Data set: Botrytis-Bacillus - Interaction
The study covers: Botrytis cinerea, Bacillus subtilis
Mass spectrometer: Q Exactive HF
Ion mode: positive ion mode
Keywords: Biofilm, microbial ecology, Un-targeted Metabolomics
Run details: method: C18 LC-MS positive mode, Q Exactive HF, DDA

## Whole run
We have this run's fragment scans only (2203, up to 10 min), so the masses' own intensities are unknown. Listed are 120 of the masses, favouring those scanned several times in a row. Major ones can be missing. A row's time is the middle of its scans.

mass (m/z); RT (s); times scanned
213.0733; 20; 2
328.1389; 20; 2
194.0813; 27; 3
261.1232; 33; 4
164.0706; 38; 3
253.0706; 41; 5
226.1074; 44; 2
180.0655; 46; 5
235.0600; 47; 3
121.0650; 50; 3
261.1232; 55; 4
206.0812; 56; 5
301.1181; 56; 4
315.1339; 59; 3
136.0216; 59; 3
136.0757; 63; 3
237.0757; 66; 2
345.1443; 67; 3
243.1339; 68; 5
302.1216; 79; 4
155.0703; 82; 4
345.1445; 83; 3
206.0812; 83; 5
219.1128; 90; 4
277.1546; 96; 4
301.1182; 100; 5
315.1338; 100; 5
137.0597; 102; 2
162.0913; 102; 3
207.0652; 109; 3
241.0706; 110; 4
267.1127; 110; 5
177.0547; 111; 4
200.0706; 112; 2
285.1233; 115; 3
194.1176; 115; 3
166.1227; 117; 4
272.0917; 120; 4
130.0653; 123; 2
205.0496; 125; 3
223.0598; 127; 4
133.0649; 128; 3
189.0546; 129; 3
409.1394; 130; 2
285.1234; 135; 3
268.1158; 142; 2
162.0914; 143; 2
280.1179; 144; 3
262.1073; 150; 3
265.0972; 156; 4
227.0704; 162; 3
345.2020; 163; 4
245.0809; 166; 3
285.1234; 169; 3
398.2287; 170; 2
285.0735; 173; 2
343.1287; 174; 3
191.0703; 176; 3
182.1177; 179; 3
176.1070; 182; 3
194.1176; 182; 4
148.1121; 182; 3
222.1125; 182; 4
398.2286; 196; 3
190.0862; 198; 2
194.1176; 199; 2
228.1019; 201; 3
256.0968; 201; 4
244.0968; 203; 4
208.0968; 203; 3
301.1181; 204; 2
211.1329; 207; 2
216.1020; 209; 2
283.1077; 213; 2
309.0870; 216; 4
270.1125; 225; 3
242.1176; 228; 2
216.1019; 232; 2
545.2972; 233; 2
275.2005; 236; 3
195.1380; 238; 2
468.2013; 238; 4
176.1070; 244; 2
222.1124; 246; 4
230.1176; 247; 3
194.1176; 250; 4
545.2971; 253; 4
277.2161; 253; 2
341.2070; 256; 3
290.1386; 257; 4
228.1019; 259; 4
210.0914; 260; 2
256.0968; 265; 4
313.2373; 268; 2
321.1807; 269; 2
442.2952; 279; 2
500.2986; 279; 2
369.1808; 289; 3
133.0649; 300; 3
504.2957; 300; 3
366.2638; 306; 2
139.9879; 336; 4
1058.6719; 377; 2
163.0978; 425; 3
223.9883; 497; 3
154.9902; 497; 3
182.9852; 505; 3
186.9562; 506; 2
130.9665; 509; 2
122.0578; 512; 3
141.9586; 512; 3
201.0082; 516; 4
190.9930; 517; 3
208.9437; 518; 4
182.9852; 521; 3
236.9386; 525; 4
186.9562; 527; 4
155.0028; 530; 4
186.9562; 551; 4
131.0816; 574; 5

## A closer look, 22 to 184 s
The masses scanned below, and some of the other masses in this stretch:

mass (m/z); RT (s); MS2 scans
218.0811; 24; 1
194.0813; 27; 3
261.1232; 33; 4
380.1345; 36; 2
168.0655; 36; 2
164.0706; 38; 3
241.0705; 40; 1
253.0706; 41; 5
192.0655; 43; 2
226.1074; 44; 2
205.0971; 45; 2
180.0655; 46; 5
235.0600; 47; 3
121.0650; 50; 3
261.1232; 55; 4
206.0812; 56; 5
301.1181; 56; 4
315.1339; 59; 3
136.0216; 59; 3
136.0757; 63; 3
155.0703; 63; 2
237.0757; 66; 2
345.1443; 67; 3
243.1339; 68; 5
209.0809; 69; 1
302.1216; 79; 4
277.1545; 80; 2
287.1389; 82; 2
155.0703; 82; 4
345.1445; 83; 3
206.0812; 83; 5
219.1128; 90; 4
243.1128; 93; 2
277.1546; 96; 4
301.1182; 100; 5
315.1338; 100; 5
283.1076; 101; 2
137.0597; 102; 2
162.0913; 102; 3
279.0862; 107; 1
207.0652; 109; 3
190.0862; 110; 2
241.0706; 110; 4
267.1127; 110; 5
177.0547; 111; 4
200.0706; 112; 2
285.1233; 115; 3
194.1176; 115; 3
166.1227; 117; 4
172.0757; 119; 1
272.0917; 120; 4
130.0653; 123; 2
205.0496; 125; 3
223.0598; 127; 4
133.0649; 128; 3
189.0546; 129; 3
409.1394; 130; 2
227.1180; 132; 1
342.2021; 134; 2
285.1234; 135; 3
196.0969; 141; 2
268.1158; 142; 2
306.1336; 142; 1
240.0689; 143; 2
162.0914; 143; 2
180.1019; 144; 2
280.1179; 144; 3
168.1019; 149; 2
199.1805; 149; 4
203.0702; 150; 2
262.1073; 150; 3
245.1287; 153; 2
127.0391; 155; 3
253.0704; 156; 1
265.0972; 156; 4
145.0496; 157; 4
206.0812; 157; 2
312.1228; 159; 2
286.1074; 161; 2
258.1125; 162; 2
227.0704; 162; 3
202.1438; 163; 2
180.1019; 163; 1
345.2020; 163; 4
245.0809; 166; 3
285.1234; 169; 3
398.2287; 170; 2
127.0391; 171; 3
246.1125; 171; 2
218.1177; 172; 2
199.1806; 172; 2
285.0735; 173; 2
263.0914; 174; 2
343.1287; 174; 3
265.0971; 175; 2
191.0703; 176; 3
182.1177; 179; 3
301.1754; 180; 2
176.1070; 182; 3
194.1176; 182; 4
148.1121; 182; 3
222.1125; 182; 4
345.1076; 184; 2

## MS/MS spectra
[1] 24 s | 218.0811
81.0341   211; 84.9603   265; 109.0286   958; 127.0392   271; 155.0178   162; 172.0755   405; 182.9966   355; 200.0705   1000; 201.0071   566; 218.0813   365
C12H12NO3+; most likely C12H11NO3 as [M+H]+. No structure assigned.
Peak formulas, by exact mass: 81.0341: C5H5O+; 109.0286: C6H5O2+; 127.0392: C6H7O3+; 172.0755: C11H10NO+; 200.0705: C12H10NO2+; 218.0813: C12H12NO3+ precursor

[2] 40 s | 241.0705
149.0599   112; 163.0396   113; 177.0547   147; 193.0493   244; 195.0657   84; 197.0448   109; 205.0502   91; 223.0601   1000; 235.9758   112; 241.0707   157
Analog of 2,3,4-Trihydroxybenzoic acid (O=C(O)c1ccc(O)c(O)c1O); mass difference +70.0419, +C4H6O. Ion C11H13O6+, neutral C11H12O6. Treat the relationship as a lead only.
Peak formulas, by exact mass: 149.0599: C9H9O2+; 177.0547: C10H9O3+; 193.0493: C10H9O4+; 195.0657: C10H11O4+; 223.0601: C11H11O5+; 241.0707: C11H13O6+ precursor

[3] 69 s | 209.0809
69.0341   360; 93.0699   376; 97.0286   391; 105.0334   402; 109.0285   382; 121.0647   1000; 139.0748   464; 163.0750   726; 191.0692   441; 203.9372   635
Ion formula C11H13O4+; adduct and structure open.
Ranked candidates: CC(C=CC=O)=COC1C=C(C)C(=O)O1 as [M+H]+, p=0.16; Pestalafuranone H, CC(=O)C=CC1=C(C=CCO)C(=O)OC1 as [M+H]+, p=0.07; CC12C(=O)CC(=O)C1(C)C1OC2C2OC21 as [M+H]+, p=0.05; Massarilactone A, C=C1OC(=O)C23C1OC(CC(O)C2O)C3C as [M+H-H2O]+, p=0.03; something else, p=0.69
Peak formulas, by exact mass: 69.0341: C4H5O+; 93.0699: C7H9+; 97.0286: C5H5O2+; 105.0334: C7H5O+; 109.0285: C6H5O2+; 121.0647: C8H9O+; 139.0748: C8H11O2+; 163.0750: C10H11O2+

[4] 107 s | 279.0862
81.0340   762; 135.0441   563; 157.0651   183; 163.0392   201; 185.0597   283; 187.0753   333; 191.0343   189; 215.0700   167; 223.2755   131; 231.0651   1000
C14H15O6+; most likely C14H14O6 as [M+H]+. No structure assigned.
Peak formulas, by exact mass: 81.0340: C5H5O+; 135.0441: C8H7O2+; 157.0651: C11H9O+; 163.0392: C9H7O3+; 185.0597: C12H9O2+; 187.0753: C12H11O2+; 191.0343: C10H7O4+; 215.0700: C13H11O3+; 231.0651: C13H11O4+

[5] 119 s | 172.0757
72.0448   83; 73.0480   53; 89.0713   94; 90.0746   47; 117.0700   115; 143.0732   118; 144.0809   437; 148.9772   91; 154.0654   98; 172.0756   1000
Ion formula C11H10NO+; adduct and structure open.
Ranked candidates for C11H11NO2 [M+H-H2O]+: Phensuximide, CN1C(=O)CC(c2ccccc2)C1=O, p=0.10; something else, p=0.90
Peak formulas, by exact mass: 72.0448: C3H6NO+; 117.0700: C9H9+; 143.0732: C10H9N+•; 144.0809: C10H10N+; 154.0654: C11H8N+; 172.0756: C11H10NO+ precursor

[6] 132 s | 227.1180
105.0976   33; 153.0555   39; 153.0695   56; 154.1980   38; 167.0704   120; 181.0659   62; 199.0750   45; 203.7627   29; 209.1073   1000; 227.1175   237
Ion formula C14H15N2O+; adduct and structure open.
Peak formulas, by exact mass: 153.0695: C12H9+; 181.0659: C13H9O+; 209.1073: C14H13N2+; 227.1175: C14H15N2O+ precursor

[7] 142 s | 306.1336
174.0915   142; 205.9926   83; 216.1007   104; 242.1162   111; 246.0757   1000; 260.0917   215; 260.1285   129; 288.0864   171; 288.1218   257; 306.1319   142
C16H20NO5+; most likely C16H19NO5 as [M+H]+. No structure assigned.
Peak formulas, by exact mass: 174.0915: C11H12NO+; 242.1162: C12H18O5+•; 246.0757: C13H12NO4+; 260.0917: C14H14NO4+; 260.1285: C15H18NO3+; 306.1319: C16H20NO5+ precursor

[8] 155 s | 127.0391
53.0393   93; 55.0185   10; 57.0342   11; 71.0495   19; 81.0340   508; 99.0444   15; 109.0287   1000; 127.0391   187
Ion formula C6H7O3+; adduct and structure open.
Peak formulas, by exact mass: 53.0393: C4H5+; 81.0340: C5H5O+; 109.0287: C6H5O2+; 127.0391: C6H7O3+ precursor

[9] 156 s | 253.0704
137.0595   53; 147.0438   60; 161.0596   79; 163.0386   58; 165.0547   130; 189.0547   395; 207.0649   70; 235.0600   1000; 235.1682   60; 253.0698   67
C12H13O6+; most likely C12H12O6 as [M+H]+. No structure assigned.
Peak formulas, by exact mass: 137.0595: C8H9O2+; 147.0438: C9H7O2+; 161.0596: C10H9O2+; 163.0386: C9H7O3+; 165.0547: C9H9O3+; 189.0547: C11H9O3+; 207.0649: C11H11O4+; 235.0600: C12H11O5+; 253.0698: C12H13O6+ precursor

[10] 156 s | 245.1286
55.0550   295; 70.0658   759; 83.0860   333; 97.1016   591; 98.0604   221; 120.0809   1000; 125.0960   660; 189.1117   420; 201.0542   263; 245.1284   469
Likely cyclo(L-Phe-D-Pro), O=C1NC(Cc2ccccc2)C(=O)N2CCCC12 or a close isomer (C14H16N2O2, [M+H]+).
Ranked candidates for C14H16N2O2 [M+H]+: cyclo(L-Phe-D-Pro), O=C1NC(Cc2ccccc2)C(=O)N2CCCC12, p=0.48; O=C1NC(=O)C(Cc2ccccc2)N2CCCC12, p=0.03; something else, p=0.49
Peak formulas, by exact mass: 55.0550: C4H7+; 70.0658: C4H8N+; 83.0860: C6H11+; 97.1016: C7H13+; 98.0604: C5H8NO+; 120.0809: C8H10N+; 125.0960: C8H13O+; 245.1284: C14H17N2O2+ precursor

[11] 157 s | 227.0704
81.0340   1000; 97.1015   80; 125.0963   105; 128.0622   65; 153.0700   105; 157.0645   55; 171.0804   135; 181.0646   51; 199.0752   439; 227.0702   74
Ion formula C14H11O3+; adduct and structure open.
Peak formulas, by exact mass: 81.0340: C5H5O+; 153.0700: C12H9+; 157.0645: C11H9O+; 171.0804: C12H11O+; 181.0646: C13H9O+; 199.0752: C13H11O2+; 227.0702: C14H11O3+ precursor

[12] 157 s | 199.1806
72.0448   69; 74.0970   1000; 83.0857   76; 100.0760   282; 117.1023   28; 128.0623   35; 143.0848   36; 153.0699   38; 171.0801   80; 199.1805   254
C11H23N2O+; most likely C11H22N2O as [M+H]+. No structure assigned. Likely class: Organic carbonic acids and derivatives.
Ranked candidates for C11H22N2O [M+H]+: 3-cyclohexyl-1,1-diethylurea, CCN(CC)C(=O)NC1CCCCC1, p=0.20; something else, p=0.80
Peak formulas, by exact mass: 72.0448: C3H6NO+; 74.0970: C4H12N+; 83.0857: C6H11+; 100.0760: C5H10NO+; 199.1805: C11H23N2O+ precursor

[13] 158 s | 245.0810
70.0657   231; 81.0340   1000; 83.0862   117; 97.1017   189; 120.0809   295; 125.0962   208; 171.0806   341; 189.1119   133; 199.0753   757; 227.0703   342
Best formula C14H12O4 as [M+H]+; not identified further.
Peak formulas, by exact mass: 81.0340: C5H5O+; 171.0806: C12H11O+; 199.0753: C13H11O2+; 227.0703: C14H11O3+

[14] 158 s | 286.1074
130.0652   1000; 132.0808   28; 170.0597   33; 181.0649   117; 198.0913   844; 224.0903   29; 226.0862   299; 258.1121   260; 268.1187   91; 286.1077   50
Ion formula C16H16NO4+; adduct and structure open.
Peak formulas, by exact mass: 130.0652: C9H8N+; 181.0649: C13H9O+; 198.0913: C13H12NO+; 226.0862: C14H12NO2+; 258.1121: C15H16NO3+; 286.1077: C16H16NO4+ precursor

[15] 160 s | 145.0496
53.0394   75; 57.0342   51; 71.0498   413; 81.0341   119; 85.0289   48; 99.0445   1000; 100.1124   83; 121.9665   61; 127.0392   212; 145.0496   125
Ion formula C6H9O4+; adduct and structure open. May be an in-source fragment.
Peak formulas, by exact mass: 53.0394: C4H5+; 57.0342: C3H5O+; 71.0498: C4H7O+; 81.0341: C5H5O+; 85.0289: C4H5O2+; 99.0445: C5H7O2+; 127.0392: C6H7O3+; 145.0496: C6H9O4+ precursor

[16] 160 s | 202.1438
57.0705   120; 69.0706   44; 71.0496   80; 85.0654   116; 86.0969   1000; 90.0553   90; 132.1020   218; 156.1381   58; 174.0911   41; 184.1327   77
C10H20NO3+; most likely C10H19NO3 as [M+H]+. No structure assigned. Likely class: Carboxylic acids and derivatives.
Peak formulas, by exact mass: 57.0705: C4H9+; 69.0706: C5H9+; 71.0496: C4H7O+; 85.0654: C5H9O+; 86.0969: C5H12N+; 90.0553: C3H8NO2+; 132.1020: C6H14NO2+; 156.1381: C9H18NO+; 184.1327: C10H18NO2+

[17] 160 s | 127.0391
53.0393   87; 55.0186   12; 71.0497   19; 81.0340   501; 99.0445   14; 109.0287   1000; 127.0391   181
Ion formula C6H7O3+; adduct and structure open.
Peak formulas, by exact mass: 53.0393: C4H5+; 81.0340: C5H5O+; 109.0287: C6H5O2+; 127.0391: C6H7O3+ precursor

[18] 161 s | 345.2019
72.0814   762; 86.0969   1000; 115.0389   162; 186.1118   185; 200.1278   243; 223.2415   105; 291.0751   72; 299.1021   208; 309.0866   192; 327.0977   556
C16H29N2O6+; most likely C16H28N2O6 as [M+H]+. No structure assigned. Likely class: Carboxylic acids and derivatives.
Peak formulas, by exact mass: 72.0814: C4H10N+; 86.0969: C5H12N+; 115.0389: C5H7O3+; 200.1278: C10H18NO3+

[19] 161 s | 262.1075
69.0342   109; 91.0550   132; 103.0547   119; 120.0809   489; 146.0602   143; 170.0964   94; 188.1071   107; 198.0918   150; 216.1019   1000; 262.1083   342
Ion formula C14H16NO4+; adduct and structure open. Likely class: Carboxylic acids and derivatives.
Ranked candidates for C14H15NO4 [M+H]+: CC1CC(=O)N(C(Cc2ccccc2)C(=O)O)C1=O, p=0.16; something else, p=0.84
Peak formulas, by exact mass: 69.0342: C4H5O+; 91.0550: C7H7+; 103.0547: C8H7+; 120.0809: C8H10N+; 146.0602: C9H8NO+; 170.0964: C12H12N+; 188.1071: C12H14NO+; 198.0918: C13H12NO+; 216.1019: C13H14NO2+; 262.1083: C14H16NO4+ precursor

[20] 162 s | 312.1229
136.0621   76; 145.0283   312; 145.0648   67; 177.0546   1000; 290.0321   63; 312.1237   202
Ion formula C18H18NO4+; adduct and structure open.
Peak formulas, by exact mass: 145.0283: C9H5O2+; 145.0648: C10H9O+; 177.0546: C10H9O3+; 312.1237: C18H18NO4+ precursor

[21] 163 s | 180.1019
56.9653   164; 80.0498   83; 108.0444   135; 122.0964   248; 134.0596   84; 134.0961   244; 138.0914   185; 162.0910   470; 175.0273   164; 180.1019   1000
C10H14NO2+; most likely C10H13NO2 as [M+H]+. No structure assigned.
Peak formulas, by exact mass: 80.0498: C5H6N+; 108.0444: C6H6NO+; 122.0964: C8H12N+; 134.0596: C8H8NO+; 134.0961: C9H12N+; 138.0914: C8H12NO+; 162.0910: C10H12NO+; 180.1019: C10H14NO2+ precursor

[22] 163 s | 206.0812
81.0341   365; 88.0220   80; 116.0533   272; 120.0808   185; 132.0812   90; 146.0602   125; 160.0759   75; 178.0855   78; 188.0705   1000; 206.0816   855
Ion formula C11H12NO3+; adduct and structure open.
Peak formulas, by exact mass: 81.0341: C5H5O+; 120.0808: C8H10N+; 132.0812: C9H10N+; 146.0602: C9H8NO+; 160.0759: C10H10NO+; 188.0705: C11H10NO2+; 206.0816: C11H12NO3+ precursor

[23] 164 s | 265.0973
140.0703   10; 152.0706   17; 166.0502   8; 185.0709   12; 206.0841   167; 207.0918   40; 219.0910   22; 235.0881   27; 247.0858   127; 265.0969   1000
C16H13N2O2+; most likely C16H12N2O2 as [M+H]+. No structure assigned.
Ranked candidates for C16H12N2O2 [M+H]+: Perlolyrine, OCc1ccc(-c2nccc3c2[nH]c2ccccc23)o1, p=0.45; [2-(9H-pyrido[3,4-b]indol-1-yl)furan-3-yl]methanol, OCc1ccoc1-c1nccc2c1[nH]c1ccccc12, p=0.25; OCc1ccc(-c2nccc3[nH]c4ccccc4c23)o1, p=0.06; something else, p=0.24
Peak formulas, by exact mass: 185.0709: C11H9N2O+; 206.0841: C14H10N2+•; 207.0918: C14H11N2+; 265.0969: C16H13N2O2+ precursor

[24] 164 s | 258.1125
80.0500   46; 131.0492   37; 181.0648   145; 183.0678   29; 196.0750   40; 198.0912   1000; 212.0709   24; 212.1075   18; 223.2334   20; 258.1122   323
Ion formula C15H16NO3+; adduct and structure open.
Peak formulas, by exact mass: 80.0500: C5H6N+; 181.0648: C13H9O+; 198.0912: C13H12NO+; 258.1122: C15H16NO3+ precursor

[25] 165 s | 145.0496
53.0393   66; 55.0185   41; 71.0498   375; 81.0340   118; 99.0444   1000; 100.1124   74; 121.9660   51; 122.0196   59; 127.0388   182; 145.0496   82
Ion formula C6H9O4+; adduct and structure open. May be an in-source fragment.
Peak formulas, by exact mass: 53.0393: C4H5+; 55.0185: C3H3O+; 71.0498: C4H7O+; 81.0340: C5H5O+; 99.0444: C5H7O2+; 127.0388: C6H7O3+; 145.0496: C6H9O4+ precursor

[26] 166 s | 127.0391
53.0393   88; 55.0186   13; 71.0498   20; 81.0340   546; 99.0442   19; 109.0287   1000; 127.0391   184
Ion formula C6H7O3+; adduct and structure open.
Peak formulas, by exact mass: 53.0393: C4H5+; 81.0340: C5H5O+; 109.0287: C6H5O2+; 127.0391: C6H7O3+ precursor

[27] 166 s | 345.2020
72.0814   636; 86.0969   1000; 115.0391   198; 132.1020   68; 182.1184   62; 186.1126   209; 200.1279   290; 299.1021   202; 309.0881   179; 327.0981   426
C16H29N2O6+; most likely C16H28N2O6 as [M+H]+. No structure assigned. Likely class: Carboxylic acids and derivatives.
Peak formulas, by exact mass: 72.0814: C4H10N+; 86.0969: C5H12N+; 115.0391: C5H7O3+; 132.1020: C6H14NO2+; 182.1184: C10H16NO2+; 186.1126: C9H16NO3+; 200.1279: C10H18NO3+

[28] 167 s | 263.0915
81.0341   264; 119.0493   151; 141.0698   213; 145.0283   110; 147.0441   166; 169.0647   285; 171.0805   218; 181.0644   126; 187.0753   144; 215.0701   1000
Ion formula C14H15O5+; adduct and structure open.
Peak formulas, by exact mass: 81.0341: C5H5O+; 119.0493: C8H7O+; 141.0698: C11H9+; 145.0283: C9H5O2+; 147.0441: C9H7O2+; 169.0647: C12H9O+; 171.0805: C12H11O+; 181.0644: C13H9O+; 187.0753: C12H11O2+; 215.0701: C13H11O3+

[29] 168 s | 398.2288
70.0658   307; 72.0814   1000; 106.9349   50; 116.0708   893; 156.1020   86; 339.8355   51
C19H32N3O6+; most likely C19H31N3O6 as [M+H]+. No structure assigned. Likely class: Carboxylic acids and derivatives.
Peak formulas, by exact mass: 70.0658: C4H8N+; 72.0814: C4H10N+; 116.0708: C5H10NO2+; 156.1020: C8H14NO2+

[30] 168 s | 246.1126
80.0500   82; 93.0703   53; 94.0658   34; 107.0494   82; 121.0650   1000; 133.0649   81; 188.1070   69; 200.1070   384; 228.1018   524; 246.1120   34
Ion formula C14H16NO3+; adduct and structure open.
Peak formulas, by exact mass: 80.0500: C5H6N+; 93.0703: C7H9+; 107.0494: C7H7O+; 121.0650: C8H9O+; 133.0649: C9H9O+; 188.1070: C12H14NO+; 200.1070: C13H14NO+; 228.1018: C14H14NO2+; 246.1120: C14H16NO3+ precursor

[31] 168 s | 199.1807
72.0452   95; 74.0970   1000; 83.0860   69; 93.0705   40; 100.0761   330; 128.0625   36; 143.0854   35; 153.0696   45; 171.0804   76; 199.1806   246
Ion formula C11H23N2O+; adduct and structure open. Likely class: Organic carbonic acids and derivatives. May be an in-source fragment.
Peak formulas, by exact mass: 72.0452: C3H6NO+; 74.0970: C4H12N+; 83.0860: C6H11+; 100.0761: C5H10NO+; 199.1806: C11H23N2O+ precursor

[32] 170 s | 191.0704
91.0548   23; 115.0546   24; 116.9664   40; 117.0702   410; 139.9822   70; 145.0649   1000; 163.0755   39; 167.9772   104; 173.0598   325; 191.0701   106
Ion formula C11H11O3+; adduct and structure open.
Peak formulas, by exact mass: 117.0702: C9H9+; 145.0649: C10H9O+; 173.0598: C11H9O2+; 191.0701: C11H11O3+ precursor

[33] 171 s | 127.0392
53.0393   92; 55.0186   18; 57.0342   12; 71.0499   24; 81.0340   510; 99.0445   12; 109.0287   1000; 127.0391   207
Ion formula C6H7O3+; adduct and structure open.
Peak formulas, by exact mass: 53.0393: C4H5+; 81.0340: C5H5O+; 109.0287: C6H5O2+; 127.0391: C6H7O3+ precursor

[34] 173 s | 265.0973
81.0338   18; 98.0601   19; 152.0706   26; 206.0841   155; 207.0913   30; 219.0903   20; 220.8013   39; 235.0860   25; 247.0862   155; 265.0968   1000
C16H13N2O2+; most likely C16H12N2O2 as [M+H]+. No structure assigned.
Ranked candidates for C16H12N2O2 [M+H]+: Perlolyrine, OCc1ccc(-c2nccc3c2[nH]c2ccccc23)o1, p=0.45; [2-(9H-pyrido[3,4-b]indol-1-yl)furan-3-yl]methanol, OCc1ccoc1-c1nccc2c1[nH]c1ccccc12, p=0.25; OCc1ccc(-c2nccc3[nH]c4ccccc4c23)o1, p=0.06; something else, p=0.24
Peak formulas, by exact mass: 81.0338: C5H5O+; 206.0841: C14H10N2+•; 207.0913: C14H11N2+; 247.0862: C16H11N2O+; 265.0968: C16H13N2O2+ precursor

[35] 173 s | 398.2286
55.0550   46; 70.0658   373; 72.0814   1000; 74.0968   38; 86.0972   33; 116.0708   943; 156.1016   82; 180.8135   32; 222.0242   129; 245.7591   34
C19H32N3O6+; most likely C19H31N3O6 as [M+H]+. No structure assigned. Likely class: Carboxylic acids and derivatives.
Peak formulas, by exact mass: 55.0550: C4H7+; 70.0658: C4H8N+; 72.0814: C4H10N+; 116.0708: C5H10NO2+; 156.1016: C8H14NO2+

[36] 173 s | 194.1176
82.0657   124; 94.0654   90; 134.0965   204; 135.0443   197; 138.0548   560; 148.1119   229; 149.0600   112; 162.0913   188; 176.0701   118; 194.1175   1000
Ion formula C11H16NO2+; adduct and structure open.
Peak formulas, by exact mass: 82.0657: C5H8N+; 94.0654: C6H8N+; 134.0965: C9H12N+; 135.0443: C8H7O2+; 138.0548: C7H8NO2+; 148.1119: C10H14N+; 149.0600: C9H9O2+; 162.0913: C10H12NO+; 194.1175: C11H16NO2+ precursor

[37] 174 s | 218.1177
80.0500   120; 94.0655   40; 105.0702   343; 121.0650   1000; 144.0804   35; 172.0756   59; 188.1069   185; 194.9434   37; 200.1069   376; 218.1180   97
C13H16NO2+; most likely C13H15NO2 as [M+H]+. No structure assigned.
Ranked candidates for C13H15NO2 [M+H]+: OCc1cccn1CCc1ccc(O)cc1 (in silico), p=0.14; [4-[[3-(hydroxymethyl)pyrrol-1-yl]methyl]phenyl]methanol, OCc1ccc(Cn2ccc(CO)c2)cc1, p=0.05; something else, p=0.81
Peak formulas, by exact mass: 80.0500: C5H6N+; 94.0655: C6H8N+; 105.0702: C8H9+; 121.0650: C8H9O+; 172.0756: C11H10NO+; 188.1069: C12H14NO+; 200.1069: C13H14NO+; 218.1180: C13H16NO2+ precursor

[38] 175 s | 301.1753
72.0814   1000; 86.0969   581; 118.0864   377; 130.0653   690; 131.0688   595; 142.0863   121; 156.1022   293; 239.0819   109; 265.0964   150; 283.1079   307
C14H25N2O5+; most likely C14H24N2O5 as [M+H]+. No structure assigned. Likely class: Carboxylic acids and derivatives.
Peak formulas, by exact mass: 72.0814: C4H10N+; 86.0969: C5H12N+; 118.0864: C5H12NO2+; 130.0653: C9H8N+; 142.0863: C7H12NO2+; 156.1022: C8H14NO2+

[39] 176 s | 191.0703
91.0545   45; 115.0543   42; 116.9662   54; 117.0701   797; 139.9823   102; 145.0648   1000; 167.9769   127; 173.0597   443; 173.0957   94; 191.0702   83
Ion formula C11H11O3+; adduct and structure open.
Peak formulas, by exact mass: 91.0545: C7H7+; 115.0543: C9H7+; 117.0701: C9H9+; 145.0648: C10H9O+; 173.0597: C11H9O2+; 191.0702: C11H11O3+ precursor

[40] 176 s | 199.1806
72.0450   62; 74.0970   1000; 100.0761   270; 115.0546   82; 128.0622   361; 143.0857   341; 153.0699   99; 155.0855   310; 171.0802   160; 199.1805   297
Ion formula C11H23N2O+; adduct and structure open. Likely class: Organic carbonic acids and derivatives. May be an in-source fragment.
Peak formulas, by exact mass: 72.0450: C3H6NO+; 74.0970: C4H12N+; 100.0761: C5H10NO+; 199.1805: C11H23N2O+ precursor

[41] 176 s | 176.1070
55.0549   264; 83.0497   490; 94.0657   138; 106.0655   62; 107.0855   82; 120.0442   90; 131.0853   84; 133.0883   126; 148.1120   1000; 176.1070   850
Ion formula C11H14NO+; adduct and structure open.
Peak formulas, by exact mass: 55.0549: C4H7+; 83.0497: C5H7O+; 94.0657: C6H8N+; 106.0655: C7H8N+; 107.0855: C8H11+; 120.0442: C7H6NO+; 131.0853: C10H11+; 148.1120: C10H14N+; 176.1070: C11H14NO+ precursor

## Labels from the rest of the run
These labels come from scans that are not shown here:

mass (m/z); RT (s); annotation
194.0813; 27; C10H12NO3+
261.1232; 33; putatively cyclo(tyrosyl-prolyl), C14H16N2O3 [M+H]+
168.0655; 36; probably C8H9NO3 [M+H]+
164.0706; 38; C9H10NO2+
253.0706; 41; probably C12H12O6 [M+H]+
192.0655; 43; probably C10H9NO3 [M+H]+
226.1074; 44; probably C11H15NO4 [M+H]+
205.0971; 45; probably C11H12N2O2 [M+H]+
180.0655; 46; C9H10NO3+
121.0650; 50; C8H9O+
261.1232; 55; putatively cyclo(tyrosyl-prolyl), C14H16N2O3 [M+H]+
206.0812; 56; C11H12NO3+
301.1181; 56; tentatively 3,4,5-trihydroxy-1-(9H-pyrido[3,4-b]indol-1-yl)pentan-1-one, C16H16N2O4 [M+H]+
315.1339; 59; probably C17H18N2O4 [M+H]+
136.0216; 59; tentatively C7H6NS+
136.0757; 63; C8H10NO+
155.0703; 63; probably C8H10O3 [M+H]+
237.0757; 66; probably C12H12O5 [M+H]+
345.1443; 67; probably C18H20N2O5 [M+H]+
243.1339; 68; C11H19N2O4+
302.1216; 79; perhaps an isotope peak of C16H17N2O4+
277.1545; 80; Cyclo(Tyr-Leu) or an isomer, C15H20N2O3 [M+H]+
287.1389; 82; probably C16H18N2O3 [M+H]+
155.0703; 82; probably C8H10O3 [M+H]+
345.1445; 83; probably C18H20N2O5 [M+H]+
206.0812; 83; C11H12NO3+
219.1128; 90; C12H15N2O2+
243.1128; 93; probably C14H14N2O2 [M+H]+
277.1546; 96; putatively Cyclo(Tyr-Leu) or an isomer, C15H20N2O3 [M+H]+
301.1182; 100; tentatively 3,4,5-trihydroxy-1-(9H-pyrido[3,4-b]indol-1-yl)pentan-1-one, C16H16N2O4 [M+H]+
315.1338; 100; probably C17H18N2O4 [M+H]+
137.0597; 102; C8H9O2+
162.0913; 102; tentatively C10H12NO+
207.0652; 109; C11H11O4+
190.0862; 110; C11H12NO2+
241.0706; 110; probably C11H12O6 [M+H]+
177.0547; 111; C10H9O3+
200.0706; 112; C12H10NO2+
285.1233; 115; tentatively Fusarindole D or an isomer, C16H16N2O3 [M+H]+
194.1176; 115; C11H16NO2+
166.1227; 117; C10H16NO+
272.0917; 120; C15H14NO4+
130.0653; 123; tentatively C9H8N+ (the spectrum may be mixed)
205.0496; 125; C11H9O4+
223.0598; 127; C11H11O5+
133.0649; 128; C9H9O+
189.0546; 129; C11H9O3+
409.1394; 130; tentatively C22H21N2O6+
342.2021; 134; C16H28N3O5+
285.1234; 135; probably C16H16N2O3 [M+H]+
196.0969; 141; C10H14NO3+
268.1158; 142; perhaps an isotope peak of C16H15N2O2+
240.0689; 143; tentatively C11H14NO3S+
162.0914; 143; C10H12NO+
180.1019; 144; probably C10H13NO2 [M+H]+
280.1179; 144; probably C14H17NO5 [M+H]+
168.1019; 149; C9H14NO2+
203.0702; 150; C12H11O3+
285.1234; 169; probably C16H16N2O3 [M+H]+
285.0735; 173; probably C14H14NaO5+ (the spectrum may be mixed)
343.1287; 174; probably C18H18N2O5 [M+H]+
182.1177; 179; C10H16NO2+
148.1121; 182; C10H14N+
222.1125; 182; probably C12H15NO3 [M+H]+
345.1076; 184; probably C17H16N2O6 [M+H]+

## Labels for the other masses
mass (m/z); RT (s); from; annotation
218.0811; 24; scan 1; probably C12H11NO3 [M+H]+
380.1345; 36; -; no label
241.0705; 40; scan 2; C11H13O6+
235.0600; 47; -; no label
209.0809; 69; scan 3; C11H13O4+
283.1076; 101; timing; probably [M+H-H2O]+ of the molecule that gives 301.1182 (C16H16N2O4)
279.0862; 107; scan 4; probably C14H14O6 [M+H]+
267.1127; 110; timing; probably [M+H-H2O]+ of the molecule that gives 285.1233 (tentatively Fusarindole D or an isomer)
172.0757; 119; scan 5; C11H10NO+
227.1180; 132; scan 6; C14H15N2O+
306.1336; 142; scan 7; probably C16H19NO5 [M+H]+
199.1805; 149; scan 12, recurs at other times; probably C11H22N2O [M+H]+ (perhaps background, or a peak's tail)
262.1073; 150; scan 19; C14H16NO4+
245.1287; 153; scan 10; likely cyclo(L-Phe-D-Pro) or an isomer, C14H16N2O2 [M+H]+
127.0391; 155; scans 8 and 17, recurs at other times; C6H7O3+ (perhaps background, or a peak's tail)
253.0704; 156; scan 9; probably C12H12O6 [M+H]+
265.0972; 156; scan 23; probably C16H12N2O2 [M+H]+
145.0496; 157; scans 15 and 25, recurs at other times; C6H9O4+ (perhaps background, or a peak's tail)
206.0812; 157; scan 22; C11H12NO3+
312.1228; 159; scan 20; C18H18NO4+
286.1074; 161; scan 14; C16H16NO4+
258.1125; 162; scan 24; C15H16NO3+
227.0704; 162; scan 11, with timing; probably [M+H-H2O]+ of the molecule that gives 245.0809 (C14H12O4)
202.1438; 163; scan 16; probably C10H19NO3 [M+H]+
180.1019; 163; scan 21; probably C10H13NO2 [M+H]+
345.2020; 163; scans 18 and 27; probably C16H28N2O6 [M+H]+
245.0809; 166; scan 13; probably C14H12O4 [M+H]+
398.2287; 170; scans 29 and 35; probably C19H31N3O6 [M+H]+
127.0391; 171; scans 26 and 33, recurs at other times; C6H7O3+ (perhaps background, or a peak's tail)
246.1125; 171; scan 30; C14H16NO3+
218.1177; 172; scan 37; probably C13H15NO2 [M+H]+
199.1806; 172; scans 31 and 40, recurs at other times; C11H23N2O+ (perhaps background, or a peak's tail)
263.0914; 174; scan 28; C14H15O5+
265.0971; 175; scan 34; probably C16H12N2O2 [M+H]+
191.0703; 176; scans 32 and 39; C11H11O3+
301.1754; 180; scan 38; probably C14H24N2O5 [M+H]+
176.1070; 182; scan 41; C11H14NO+
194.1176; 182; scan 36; C11H16NO2+

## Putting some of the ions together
- At 100 s, 2 masses probably come from one molecule, tentatively 3,4,5-trihydroxy-1-(9H-pyrido[3,4-b]indol-1-yl)pentan-1-one (C16H16N2O4): 301.1182 [M+H]+ and 283.1076 [M+H-H2O]+.
- At 115 s, 2 masses probably come from one molecule, tentatively Fusarindole D or an isomer (C16H16N2O3): 285.1233 [M+H]+ and 267.1127 [M+H-H2O]+.
- At 166 s, 2 masses probably come from one molecule, C14H12O4: 245.0809 [M+H]+ and 227.0704 [M+H-H2O]+.